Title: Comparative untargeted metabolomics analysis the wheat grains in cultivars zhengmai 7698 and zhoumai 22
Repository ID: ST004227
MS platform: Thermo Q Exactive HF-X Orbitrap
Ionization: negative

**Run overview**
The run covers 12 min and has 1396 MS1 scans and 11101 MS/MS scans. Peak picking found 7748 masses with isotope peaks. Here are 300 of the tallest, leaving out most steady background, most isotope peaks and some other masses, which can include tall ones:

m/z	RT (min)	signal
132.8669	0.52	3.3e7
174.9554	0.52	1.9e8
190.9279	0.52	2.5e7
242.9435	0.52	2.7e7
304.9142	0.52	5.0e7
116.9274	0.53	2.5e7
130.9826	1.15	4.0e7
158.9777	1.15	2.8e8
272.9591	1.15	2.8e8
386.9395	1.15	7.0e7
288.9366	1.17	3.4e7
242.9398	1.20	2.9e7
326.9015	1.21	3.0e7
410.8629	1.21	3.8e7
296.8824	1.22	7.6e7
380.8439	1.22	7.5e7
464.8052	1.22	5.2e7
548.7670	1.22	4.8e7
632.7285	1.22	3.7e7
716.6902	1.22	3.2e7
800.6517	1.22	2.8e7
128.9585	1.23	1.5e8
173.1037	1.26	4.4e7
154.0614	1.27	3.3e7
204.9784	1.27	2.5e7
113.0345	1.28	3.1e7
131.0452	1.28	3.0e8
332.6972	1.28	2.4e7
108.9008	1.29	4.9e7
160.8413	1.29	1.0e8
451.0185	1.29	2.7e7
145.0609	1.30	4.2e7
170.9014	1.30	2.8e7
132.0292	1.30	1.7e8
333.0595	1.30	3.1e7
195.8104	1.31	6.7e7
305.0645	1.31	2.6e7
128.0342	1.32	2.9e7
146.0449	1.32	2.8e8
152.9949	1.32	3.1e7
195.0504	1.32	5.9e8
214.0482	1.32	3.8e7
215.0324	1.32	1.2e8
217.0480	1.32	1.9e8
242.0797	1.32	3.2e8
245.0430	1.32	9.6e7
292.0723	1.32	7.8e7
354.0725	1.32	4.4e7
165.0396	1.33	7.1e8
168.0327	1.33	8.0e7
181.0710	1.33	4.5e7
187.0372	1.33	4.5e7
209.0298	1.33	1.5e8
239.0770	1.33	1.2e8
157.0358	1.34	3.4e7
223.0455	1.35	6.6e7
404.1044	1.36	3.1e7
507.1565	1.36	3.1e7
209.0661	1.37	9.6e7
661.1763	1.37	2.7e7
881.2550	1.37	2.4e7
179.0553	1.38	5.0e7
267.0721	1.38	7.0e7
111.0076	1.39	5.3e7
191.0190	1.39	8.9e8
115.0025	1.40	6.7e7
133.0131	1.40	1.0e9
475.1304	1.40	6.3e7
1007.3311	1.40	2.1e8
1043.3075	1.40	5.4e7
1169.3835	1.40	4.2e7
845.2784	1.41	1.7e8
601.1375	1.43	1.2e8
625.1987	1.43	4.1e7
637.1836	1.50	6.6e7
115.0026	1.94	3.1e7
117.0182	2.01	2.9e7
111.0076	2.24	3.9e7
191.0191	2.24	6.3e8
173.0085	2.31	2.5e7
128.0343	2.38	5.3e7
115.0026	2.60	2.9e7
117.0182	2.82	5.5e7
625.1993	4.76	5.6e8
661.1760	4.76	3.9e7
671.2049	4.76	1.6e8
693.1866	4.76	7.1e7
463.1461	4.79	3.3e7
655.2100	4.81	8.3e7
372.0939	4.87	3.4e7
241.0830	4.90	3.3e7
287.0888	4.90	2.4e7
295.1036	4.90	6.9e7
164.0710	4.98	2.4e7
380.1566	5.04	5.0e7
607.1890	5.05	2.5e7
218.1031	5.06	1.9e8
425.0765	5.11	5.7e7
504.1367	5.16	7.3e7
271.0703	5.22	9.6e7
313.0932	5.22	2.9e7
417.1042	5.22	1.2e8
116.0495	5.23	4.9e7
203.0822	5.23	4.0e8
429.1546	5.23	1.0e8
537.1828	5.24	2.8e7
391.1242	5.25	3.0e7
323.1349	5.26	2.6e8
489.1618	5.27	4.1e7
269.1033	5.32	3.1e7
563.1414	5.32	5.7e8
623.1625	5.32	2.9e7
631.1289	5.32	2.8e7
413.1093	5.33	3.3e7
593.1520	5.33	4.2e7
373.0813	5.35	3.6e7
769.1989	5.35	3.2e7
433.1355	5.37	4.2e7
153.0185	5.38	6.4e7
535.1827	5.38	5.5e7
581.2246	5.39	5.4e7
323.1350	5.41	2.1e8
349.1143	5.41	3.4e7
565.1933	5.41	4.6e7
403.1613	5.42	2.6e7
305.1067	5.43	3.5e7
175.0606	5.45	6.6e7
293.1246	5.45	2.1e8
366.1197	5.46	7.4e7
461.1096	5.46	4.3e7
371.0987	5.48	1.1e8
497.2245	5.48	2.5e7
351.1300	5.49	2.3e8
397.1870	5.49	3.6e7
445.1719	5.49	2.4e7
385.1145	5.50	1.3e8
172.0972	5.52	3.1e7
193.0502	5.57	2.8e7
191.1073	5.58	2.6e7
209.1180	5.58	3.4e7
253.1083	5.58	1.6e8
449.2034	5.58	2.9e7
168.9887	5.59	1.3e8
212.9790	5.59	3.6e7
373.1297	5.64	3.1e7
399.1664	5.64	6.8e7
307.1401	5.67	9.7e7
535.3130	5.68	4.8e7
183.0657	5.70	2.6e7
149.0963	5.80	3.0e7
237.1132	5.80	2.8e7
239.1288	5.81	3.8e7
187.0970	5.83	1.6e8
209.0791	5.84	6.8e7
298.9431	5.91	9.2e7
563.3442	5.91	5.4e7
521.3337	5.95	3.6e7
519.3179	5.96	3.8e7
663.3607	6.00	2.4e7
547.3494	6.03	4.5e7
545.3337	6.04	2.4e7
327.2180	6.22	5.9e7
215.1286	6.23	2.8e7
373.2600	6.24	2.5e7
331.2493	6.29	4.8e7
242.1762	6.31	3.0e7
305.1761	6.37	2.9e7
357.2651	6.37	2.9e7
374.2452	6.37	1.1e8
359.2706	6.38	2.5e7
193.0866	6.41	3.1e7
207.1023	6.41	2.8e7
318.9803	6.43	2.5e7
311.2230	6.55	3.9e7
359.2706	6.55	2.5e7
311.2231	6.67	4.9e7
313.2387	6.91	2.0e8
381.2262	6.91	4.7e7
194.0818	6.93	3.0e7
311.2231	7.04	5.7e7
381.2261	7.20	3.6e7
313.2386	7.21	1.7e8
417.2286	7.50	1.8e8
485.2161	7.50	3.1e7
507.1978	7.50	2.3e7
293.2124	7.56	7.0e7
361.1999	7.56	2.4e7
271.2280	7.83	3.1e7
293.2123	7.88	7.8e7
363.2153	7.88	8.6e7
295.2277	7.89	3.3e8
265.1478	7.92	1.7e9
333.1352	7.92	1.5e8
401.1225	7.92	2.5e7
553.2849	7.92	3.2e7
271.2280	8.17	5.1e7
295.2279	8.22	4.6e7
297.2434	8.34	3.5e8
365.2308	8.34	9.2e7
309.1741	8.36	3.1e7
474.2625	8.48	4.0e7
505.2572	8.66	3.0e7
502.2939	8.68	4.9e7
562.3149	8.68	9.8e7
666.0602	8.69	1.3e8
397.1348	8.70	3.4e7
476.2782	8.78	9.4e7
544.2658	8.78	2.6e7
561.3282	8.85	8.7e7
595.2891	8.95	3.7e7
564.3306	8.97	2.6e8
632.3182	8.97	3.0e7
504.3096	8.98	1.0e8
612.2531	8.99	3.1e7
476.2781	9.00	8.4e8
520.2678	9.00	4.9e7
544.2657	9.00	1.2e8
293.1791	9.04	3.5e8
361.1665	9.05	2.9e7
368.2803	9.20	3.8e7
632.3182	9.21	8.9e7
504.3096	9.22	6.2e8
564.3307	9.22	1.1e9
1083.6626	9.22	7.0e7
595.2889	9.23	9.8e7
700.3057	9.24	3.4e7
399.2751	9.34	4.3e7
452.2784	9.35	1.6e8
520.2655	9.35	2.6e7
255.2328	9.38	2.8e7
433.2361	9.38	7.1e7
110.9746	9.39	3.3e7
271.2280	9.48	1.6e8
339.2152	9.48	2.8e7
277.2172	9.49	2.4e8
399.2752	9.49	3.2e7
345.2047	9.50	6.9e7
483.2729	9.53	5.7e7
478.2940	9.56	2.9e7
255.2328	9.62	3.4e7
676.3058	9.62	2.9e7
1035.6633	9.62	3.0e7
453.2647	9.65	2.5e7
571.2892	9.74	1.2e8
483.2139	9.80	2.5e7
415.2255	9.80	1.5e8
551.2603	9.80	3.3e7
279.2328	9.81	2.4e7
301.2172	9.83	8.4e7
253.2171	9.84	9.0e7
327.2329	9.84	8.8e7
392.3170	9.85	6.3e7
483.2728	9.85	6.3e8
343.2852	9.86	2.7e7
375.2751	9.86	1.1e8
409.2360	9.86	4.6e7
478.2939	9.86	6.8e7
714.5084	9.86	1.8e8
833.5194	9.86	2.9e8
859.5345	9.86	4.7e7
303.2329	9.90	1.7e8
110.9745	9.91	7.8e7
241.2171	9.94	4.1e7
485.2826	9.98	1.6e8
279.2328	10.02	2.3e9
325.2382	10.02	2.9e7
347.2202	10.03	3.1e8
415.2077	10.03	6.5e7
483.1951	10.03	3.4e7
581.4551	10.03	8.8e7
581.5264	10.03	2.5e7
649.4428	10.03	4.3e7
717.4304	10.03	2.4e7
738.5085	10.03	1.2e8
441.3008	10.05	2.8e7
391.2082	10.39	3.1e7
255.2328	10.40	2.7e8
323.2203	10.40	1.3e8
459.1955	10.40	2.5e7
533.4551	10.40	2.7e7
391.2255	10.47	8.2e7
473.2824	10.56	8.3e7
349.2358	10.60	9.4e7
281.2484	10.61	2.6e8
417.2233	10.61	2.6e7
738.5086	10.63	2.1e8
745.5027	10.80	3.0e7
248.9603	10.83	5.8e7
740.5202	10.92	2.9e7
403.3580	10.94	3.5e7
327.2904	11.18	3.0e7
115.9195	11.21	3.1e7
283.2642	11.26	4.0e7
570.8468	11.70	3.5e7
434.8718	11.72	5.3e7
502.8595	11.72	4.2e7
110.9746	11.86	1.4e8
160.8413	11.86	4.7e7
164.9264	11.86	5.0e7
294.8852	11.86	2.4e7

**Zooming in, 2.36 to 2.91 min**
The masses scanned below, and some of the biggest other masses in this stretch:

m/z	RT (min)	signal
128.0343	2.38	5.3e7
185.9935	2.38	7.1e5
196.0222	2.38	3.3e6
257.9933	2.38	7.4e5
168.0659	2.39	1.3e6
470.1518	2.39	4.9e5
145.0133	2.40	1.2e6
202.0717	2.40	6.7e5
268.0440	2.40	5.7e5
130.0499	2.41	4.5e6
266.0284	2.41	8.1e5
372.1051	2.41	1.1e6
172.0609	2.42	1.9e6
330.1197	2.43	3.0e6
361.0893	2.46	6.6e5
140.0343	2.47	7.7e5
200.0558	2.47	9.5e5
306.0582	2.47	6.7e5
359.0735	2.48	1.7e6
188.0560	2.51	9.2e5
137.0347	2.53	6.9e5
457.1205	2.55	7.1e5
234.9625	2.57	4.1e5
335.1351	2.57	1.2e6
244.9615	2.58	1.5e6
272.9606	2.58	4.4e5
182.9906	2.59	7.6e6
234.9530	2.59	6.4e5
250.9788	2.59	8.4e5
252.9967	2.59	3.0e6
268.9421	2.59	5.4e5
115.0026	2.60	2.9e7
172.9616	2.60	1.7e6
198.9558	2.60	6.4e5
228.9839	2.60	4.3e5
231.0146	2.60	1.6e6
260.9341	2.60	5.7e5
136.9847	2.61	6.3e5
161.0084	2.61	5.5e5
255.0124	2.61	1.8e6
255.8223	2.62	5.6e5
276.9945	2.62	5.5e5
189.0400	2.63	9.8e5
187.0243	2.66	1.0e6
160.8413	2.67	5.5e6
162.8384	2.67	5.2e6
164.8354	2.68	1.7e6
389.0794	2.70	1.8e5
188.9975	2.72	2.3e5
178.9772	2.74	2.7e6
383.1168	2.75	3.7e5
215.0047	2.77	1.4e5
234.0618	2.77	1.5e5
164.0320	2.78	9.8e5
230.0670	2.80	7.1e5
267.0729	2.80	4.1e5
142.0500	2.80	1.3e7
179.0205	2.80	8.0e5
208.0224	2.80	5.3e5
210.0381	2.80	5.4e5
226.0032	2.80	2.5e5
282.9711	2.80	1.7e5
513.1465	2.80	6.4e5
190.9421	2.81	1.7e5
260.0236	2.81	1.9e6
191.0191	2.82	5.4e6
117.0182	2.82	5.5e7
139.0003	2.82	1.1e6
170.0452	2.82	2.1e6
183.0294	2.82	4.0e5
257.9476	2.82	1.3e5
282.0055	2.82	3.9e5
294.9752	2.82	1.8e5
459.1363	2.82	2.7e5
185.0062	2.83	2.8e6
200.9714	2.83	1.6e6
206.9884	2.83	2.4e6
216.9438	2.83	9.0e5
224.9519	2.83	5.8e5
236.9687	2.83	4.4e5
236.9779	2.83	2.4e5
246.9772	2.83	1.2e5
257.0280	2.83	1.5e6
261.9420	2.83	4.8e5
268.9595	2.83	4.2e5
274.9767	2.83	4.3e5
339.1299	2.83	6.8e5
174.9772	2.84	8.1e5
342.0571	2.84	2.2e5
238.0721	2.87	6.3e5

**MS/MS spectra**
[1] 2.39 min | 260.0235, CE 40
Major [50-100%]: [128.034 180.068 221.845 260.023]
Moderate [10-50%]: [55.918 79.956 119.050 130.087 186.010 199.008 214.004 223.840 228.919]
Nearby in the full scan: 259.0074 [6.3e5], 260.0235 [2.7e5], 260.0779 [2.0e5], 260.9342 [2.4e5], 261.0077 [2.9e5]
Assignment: Tentatively tyrosine O-sulfate, NC(Cc1ccc(OS(=O)(=O)O)cc1)C(=O)O (C9H11NO6S, [M-H]-). The spectrum may be mixed.

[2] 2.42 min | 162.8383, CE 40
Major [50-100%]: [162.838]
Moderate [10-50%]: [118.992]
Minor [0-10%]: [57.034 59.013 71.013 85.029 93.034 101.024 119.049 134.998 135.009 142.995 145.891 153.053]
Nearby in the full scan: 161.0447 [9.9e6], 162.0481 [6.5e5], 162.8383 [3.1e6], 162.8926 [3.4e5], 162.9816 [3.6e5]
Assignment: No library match. No formula scored well.

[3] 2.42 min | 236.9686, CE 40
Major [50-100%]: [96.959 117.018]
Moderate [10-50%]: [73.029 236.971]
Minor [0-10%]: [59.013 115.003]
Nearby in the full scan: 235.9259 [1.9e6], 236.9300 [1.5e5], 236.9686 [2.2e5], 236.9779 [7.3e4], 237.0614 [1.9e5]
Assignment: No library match. No formula scored well. The spectrum may be mixed.

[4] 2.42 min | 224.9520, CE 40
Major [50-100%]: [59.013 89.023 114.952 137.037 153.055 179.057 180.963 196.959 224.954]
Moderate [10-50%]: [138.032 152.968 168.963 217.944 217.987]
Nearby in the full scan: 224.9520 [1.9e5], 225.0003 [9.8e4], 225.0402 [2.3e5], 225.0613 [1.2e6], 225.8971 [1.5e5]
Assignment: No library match. No formula scored well. The spectrum may be mixed.

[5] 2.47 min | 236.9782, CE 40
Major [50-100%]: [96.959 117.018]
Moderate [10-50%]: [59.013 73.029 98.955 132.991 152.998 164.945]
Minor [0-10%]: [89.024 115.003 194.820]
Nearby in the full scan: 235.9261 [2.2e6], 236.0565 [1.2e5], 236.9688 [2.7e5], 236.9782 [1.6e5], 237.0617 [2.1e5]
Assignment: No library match. No formula scored well. The spectrum may be mixed.

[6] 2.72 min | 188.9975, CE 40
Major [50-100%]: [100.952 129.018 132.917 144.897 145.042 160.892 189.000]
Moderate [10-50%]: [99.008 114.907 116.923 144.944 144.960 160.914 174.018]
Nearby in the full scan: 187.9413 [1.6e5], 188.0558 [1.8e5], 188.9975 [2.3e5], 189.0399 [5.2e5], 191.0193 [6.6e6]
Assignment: Likely inorganic or metal-containing ion. The spectrum may be mixed.

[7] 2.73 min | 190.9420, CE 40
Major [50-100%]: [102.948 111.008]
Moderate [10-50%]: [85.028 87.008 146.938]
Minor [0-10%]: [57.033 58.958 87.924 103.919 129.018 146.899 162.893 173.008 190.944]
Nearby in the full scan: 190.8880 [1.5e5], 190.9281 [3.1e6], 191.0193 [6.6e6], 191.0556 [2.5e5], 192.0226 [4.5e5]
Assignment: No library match. No formula scored well. The spectrum may be mixed.

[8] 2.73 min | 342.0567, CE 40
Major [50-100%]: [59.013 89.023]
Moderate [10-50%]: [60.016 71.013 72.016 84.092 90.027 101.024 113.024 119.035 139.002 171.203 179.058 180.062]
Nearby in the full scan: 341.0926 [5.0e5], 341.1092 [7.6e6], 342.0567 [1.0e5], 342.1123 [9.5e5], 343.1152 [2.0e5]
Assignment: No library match. Candidate ion formulas, none certain: C12H12N3O9-, score 0.18. The spectrum may be mixed.

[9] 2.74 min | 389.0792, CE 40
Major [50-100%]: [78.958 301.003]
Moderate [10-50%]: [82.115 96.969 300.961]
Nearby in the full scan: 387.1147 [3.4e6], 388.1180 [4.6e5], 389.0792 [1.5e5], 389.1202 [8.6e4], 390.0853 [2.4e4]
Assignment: Likely inorganic or metal-containing ion. This scan alone may not settle the call.

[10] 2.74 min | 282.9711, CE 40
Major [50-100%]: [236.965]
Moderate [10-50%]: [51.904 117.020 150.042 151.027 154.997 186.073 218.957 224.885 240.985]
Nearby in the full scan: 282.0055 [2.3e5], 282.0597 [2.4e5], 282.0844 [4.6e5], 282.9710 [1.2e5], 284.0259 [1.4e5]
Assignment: Likely inorganic or metal-containing ion. This scan alone may not settle the call. The spectrum may be mixed.

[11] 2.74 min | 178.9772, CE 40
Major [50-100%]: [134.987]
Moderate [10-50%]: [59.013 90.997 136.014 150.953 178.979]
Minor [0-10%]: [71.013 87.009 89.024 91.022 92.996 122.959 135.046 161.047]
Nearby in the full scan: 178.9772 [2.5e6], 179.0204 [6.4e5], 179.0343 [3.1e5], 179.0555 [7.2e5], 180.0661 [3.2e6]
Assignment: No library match. No formula scored well. Mass differences fit CO2 to 134.987.

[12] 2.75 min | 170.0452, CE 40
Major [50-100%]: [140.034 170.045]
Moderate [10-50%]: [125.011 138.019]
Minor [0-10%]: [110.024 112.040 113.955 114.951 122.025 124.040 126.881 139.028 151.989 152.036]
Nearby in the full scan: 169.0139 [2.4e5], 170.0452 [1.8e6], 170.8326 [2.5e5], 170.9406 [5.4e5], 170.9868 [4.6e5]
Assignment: Ion C7H8NO4-, likely [M-H]- of C7H9NO4; structure open.
Assigned peaks:
110.024: C5H4NO2- loss of C2H4O2
112.040: C5H6NO2- loss of C2H2O2
122.025: C6H4NO2- loss of CH4O2
124.040: C6H6NO2- loss of CH2O2
125.011: C5H3NO3-•
138.019: C6H4NO3- loss of CH4O
140.034: C6H6NO3- loss of CH2O
170.045: C7H8NO4- precursor

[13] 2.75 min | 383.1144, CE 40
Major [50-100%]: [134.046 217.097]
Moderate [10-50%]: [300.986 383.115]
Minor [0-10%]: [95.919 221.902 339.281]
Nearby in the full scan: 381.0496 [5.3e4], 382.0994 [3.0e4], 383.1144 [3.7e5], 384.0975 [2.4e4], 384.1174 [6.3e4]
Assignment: Tentatively S-adenosylhomocysteine, Nc1ncnc2c1ncn2C1OC(CSCCC(N)C(=O)O)C(O)C1O (C14H20N6O5S, [M-H]-).
Candidates for C14H20N6O5S [M-H]-, with the chance of each:
S-adenosylhomocysteine, Nc1ncnc2c1ncn2C1OC(CSCCC(N)C(=O)O)C(O)C1O: 0.56
not listed: 0.44
Assigned peaks:
134.046: C5H4N5-
217.097: C12H13N2O2-
383.115: C14H19N6O5S- precursor

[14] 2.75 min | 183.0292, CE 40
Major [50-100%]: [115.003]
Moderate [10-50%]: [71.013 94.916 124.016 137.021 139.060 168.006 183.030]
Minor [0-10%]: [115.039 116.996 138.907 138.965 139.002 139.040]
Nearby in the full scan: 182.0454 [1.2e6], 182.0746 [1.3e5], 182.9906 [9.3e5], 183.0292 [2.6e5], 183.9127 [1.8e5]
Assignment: Ion formula probably C8H7O5-. This scan alone may not settle the call. The spectrum may be mixed.
Assigned peaks:
71.013: C3H3O2-
115.003: C4H3O4- loss of C4H4O
124.016: C6H4O3-•
168.006: C7H4O5-•
183.030: C8H7O5- precursor

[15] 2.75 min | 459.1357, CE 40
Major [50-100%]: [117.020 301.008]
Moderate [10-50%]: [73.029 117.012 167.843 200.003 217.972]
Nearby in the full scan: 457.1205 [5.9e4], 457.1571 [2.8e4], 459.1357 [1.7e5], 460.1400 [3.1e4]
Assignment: Ion formula probably C16H27O15-. This scan alone may not settle the call.

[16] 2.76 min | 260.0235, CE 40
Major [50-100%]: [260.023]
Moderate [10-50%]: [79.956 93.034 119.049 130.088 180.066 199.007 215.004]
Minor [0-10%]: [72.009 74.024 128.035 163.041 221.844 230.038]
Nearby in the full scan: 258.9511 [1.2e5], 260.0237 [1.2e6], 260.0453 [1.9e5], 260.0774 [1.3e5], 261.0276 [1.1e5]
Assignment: [M-H]- of C9H11NO6S, probably tyrosine O-sulfate, NC(Cc1ccc(OS(=O)(=O)O)cc1)C(=O)O. Likely class: Carboxylic acids and derivatives.
Candidates for C9H11NO6S [M-H]-, with the chance of each:
tyrosine O-sulfate, NC(Cc1ccc(OS(=O)(=O)O)cc1)C(=O)O: 0.76
not listed: 0.24
Assigned peaks:
72.009: C2H2NO2-
74.024: C2H4NO2- glycinate
93.034: C6H5O-
119.049: C8H7O-
128.035: C5H6NO3-
180.066: C9H10NO3- from *Oc1ccc(CC(N)C(=O)O)cc1
260.023: C9H10NO6S- precursor

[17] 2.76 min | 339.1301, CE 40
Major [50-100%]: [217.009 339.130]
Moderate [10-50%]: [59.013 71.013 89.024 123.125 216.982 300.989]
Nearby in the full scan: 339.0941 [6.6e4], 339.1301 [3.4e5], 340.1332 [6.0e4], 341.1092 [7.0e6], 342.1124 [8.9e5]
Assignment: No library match. No formula scored well.

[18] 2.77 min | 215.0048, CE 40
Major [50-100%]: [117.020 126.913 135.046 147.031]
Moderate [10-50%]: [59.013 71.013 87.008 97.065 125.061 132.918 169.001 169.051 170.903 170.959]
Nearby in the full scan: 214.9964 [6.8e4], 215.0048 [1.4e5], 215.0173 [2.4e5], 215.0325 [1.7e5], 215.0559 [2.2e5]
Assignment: Ion formula probably C4H7O10-. May be an in-source fragment. Much of the strong signal is not assigned to this ion. The spectrum may be mixed.

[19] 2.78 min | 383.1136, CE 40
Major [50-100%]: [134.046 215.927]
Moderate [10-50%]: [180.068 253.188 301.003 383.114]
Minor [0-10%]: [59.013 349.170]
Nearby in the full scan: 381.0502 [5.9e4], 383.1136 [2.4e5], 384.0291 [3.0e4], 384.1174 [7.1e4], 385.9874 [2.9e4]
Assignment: Tentatively S-adenosylhomocysteine, Nc1ncnc2c1ncn2C1OC(CSCCC(N)C(=O)O)C(O)C1O (C14H20N6O5S, [M-H]-).

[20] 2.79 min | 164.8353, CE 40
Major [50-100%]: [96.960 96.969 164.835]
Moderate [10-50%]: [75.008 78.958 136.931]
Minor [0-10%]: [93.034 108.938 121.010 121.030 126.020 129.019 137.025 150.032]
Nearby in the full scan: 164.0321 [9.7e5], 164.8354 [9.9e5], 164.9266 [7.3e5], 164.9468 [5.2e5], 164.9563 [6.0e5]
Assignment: Likely inorganic or metal-containing ion. The spectrum may be mixed.

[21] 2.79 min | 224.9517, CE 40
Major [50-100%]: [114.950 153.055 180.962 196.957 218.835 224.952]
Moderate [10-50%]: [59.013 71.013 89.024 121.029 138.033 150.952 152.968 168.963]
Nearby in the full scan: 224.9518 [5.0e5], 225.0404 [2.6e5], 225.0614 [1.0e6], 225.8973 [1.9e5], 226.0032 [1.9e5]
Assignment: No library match. No formula scored well. Mass differences fit CO to 196.957, CO2 to 180.962. The spectrum may be mixed.

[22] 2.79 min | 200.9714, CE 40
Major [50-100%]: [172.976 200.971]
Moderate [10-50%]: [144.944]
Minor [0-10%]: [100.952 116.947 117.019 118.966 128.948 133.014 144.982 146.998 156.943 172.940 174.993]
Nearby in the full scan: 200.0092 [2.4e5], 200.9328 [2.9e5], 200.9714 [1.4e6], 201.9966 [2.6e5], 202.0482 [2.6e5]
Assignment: Likely inorganic or metal-containing ion.

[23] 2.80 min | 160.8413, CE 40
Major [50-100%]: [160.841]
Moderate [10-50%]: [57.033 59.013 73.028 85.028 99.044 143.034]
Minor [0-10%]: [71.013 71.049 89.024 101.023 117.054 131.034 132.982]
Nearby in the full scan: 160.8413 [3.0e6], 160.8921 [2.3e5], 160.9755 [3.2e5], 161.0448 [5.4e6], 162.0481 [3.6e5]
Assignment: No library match. No formula scored well. The spectrum may be mixed.

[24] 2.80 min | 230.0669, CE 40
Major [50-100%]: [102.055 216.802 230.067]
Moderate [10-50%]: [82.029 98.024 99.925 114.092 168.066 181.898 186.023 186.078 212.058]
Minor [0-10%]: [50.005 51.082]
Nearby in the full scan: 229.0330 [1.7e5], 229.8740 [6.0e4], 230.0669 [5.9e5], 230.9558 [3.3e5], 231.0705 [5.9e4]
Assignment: Ion formula probably C9H12NO6-.
Assigned peaks:
82.029: C4H4NO-
98.024: C4H4NO2-
102.055: C4H8NO2-
114.092: C6H12NO-
168.066: C8H10NO3- loss of CH2O3
230.067: C9H12NO6- precursor

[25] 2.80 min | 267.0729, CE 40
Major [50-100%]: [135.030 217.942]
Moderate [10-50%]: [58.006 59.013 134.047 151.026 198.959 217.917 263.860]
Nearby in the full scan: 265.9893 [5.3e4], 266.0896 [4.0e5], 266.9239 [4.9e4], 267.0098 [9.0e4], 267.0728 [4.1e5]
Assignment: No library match. No formula scored well. Mass differences fit C5H8O4 to 135.030.

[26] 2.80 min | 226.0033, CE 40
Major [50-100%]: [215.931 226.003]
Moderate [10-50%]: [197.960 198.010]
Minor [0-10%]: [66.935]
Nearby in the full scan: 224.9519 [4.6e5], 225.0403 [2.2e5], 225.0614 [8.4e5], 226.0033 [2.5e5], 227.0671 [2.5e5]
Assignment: Likely inorganic or metal-containing ion. The spectrum may be mixed.

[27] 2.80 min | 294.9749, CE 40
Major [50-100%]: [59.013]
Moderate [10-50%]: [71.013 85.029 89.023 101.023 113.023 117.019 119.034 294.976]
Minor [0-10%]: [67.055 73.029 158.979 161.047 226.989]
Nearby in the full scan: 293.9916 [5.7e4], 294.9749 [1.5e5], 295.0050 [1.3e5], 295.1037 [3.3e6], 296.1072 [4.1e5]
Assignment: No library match. No formula scored well. The spectrum may be mixed.

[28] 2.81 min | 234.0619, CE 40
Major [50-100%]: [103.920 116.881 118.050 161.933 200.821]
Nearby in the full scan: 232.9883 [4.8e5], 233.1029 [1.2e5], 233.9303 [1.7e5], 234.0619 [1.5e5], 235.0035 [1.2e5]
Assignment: Ion formula probably C8H12NO7-. The spectrum may be mixed.

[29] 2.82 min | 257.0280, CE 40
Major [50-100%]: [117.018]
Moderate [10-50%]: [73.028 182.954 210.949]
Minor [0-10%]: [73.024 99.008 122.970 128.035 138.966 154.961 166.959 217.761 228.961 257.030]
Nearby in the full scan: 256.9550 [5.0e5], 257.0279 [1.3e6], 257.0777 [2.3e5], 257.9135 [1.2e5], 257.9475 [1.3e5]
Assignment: Likely inorganic or metal-containing ion.

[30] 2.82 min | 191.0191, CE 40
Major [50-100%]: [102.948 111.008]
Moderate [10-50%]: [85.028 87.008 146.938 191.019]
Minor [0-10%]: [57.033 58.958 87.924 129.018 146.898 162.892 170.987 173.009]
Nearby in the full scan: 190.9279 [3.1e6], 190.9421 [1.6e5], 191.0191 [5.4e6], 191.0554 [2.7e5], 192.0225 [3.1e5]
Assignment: Putatively Citric acid (C6H8O7, [M-H]-): O=C(O)CC(O)(CC(=O)O)C(=O)O. (Carboxylic acids and derivatives).
Assigned peaks:
57.033: C3H5O-
85.028: C4H5O2-
87.008: C3H3O3-
111.008: C5H3O3- loss of CH4O4
129.018: C5H5O4- loss of CH2O3
173.009: C6H5O6- loss of H2O
191.019: C6H7O7- precursor

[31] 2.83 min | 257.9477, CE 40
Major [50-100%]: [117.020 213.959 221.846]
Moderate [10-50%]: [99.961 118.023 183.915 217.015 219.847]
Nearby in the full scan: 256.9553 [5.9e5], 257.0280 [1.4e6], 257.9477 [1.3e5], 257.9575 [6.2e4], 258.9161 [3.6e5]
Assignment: Likely inorganic or metal-containing ion. The spectrum may be mixed.

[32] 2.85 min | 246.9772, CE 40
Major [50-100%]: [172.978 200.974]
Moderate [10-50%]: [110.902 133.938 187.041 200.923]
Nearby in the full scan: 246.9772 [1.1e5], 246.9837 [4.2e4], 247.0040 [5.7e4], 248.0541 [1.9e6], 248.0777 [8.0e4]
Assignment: Likely inorganic or metal-containing ion. The spectrum may be mixed.

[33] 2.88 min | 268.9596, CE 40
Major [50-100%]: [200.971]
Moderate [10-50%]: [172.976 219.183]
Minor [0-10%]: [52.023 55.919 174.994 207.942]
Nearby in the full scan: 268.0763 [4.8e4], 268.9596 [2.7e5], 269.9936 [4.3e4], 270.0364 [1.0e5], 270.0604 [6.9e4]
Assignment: Likely inorganic or metal-containing ion.

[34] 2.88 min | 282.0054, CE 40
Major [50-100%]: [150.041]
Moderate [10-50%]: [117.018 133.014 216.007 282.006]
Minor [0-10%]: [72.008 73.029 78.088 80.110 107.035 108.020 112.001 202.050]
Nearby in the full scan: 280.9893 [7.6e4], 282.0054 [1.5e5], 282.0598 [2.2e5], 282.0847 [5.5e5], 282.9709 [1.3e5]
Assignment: Appears at about the same time as scan 16, and the two masses fit one molecule, C9H11NO6S, as [M-H]- there and [M+Na-2H]- here. That would make the ion C9H9NNaO6S-.

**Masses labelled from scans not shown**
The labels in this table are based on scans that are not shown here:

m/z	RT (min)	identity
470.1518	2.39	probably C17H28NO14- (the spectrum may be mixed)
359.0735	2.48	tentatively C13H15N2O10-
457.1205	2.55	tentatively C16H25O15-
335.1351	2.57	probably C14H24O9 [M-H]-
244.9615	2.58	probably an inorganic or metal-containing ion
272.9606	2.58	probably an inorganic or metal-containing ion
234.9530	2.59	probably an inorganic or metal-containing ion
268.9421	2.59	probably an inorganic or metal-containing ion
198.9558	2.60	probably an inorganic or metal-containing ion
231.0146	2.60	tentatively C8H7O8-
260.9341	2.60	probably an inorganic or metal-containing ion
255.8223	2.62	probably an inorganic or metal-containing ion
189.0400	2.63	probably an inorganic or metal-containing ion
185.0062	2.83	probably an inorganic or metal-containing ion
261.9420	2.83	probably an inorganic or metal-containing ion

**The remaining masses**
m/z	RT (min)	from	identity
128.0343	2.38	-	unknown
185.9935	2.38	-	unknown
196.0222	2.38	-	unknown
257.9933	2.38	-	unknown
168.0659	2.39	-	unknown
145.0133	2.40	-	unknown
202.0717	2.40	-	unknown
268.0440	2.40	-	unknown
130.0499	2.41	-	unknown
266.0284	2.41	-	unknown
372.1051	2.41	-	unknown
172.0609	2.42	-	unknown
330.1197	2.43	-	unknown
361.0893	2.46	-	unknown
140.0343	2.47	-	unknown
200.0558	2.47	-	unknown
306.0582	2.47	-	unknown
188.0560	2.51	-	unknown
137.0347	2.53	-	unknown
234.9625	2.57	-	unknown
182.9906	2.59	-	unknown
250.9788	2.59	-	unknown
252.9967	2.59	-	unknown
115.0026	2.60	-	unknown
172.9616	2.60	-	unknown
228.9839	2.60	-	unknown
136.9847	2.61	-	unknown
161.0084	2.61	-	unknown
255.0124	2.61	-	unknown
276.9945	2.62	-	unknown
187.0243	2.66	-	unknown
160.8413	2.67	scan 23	unknown
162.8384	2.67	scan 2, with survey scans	probably an isotope peak of 160.8413
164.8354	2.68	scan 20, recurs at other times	probably an inorganic or metal-containing ion (perhaps background, or a peak's tail)
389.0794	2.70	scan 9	probably an inorganic or metal-containing ion
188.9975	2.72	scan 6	probably an inorganic or metal-containing ion
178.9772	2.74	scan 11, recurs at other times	unknown (perhaps background, or a peak's tail)
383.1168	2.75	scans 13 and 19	tentatively S-adenosylhomocysteine, C14H20N6O5S [M-H]-
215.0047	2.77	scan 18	tentatively C4H7O10- (the spectrum may be mixed)
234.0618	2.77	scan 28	tentatively C8H12NO7- (the spectrum may be mixed)
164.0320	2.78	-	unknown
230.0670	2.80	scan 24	tentatively C9H12NO6-
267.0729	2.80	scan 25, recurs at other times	unknown (perhaps background, or a peak's tail)
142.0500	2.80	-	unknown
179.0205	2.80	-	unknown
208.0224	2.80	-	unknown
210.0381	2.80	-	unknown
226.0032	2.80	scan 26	probably an inorganic or metal-containing ion
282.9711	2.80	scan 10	probably an inorganic or metal-containing ion
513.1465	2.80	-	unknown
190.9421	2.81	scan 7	unknown
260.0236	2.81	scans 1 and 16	likely tyrosine O-sulfate, C9H11NO6S [M-H]-
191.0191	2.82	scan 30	putatively Citric acid, C6H8O7 [M-H]-
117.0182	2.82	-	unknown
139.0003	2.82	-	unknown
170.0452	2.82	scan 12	probably C7H9NO4 [M-H]-
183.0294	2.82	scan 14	tentatively C8H7O5- (the spectrum may be mixed)
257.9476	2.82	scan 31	probably an inorganic or metal-containing ion
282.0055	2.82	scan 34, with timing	probably [M+Na-2H]- of the molecule that gives 260.0236 (likely tyrosine O-sulfate)
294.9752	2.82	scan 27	unknown
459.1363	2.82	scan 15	tentatively C16H27O15-
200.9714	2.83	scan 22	probably an inorganic or metal-containing ion
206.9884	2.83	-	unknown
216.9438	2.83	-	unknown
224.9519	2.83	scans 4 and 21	unknown
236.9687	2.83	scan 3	unknown
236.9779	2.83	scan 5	unknown
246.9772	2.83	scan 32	probably an inorganic or metal-containing ion
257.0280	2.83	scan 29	probably an inorganic or metal-containing ion
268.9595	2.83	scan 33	probably an inorganic or metal-containing ion
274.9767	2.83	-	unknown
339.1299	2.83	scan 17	unknown
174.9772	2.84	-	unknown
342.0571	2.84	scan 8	unknown
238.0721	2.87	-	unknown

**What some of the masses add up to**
- At 2.81 min, 2 masses probably come from one molecule, likely tyrosine O-sulfate (C9H11NO6S): 260.0236 [M-H]- and 282.0055 [M+Na-2H]-.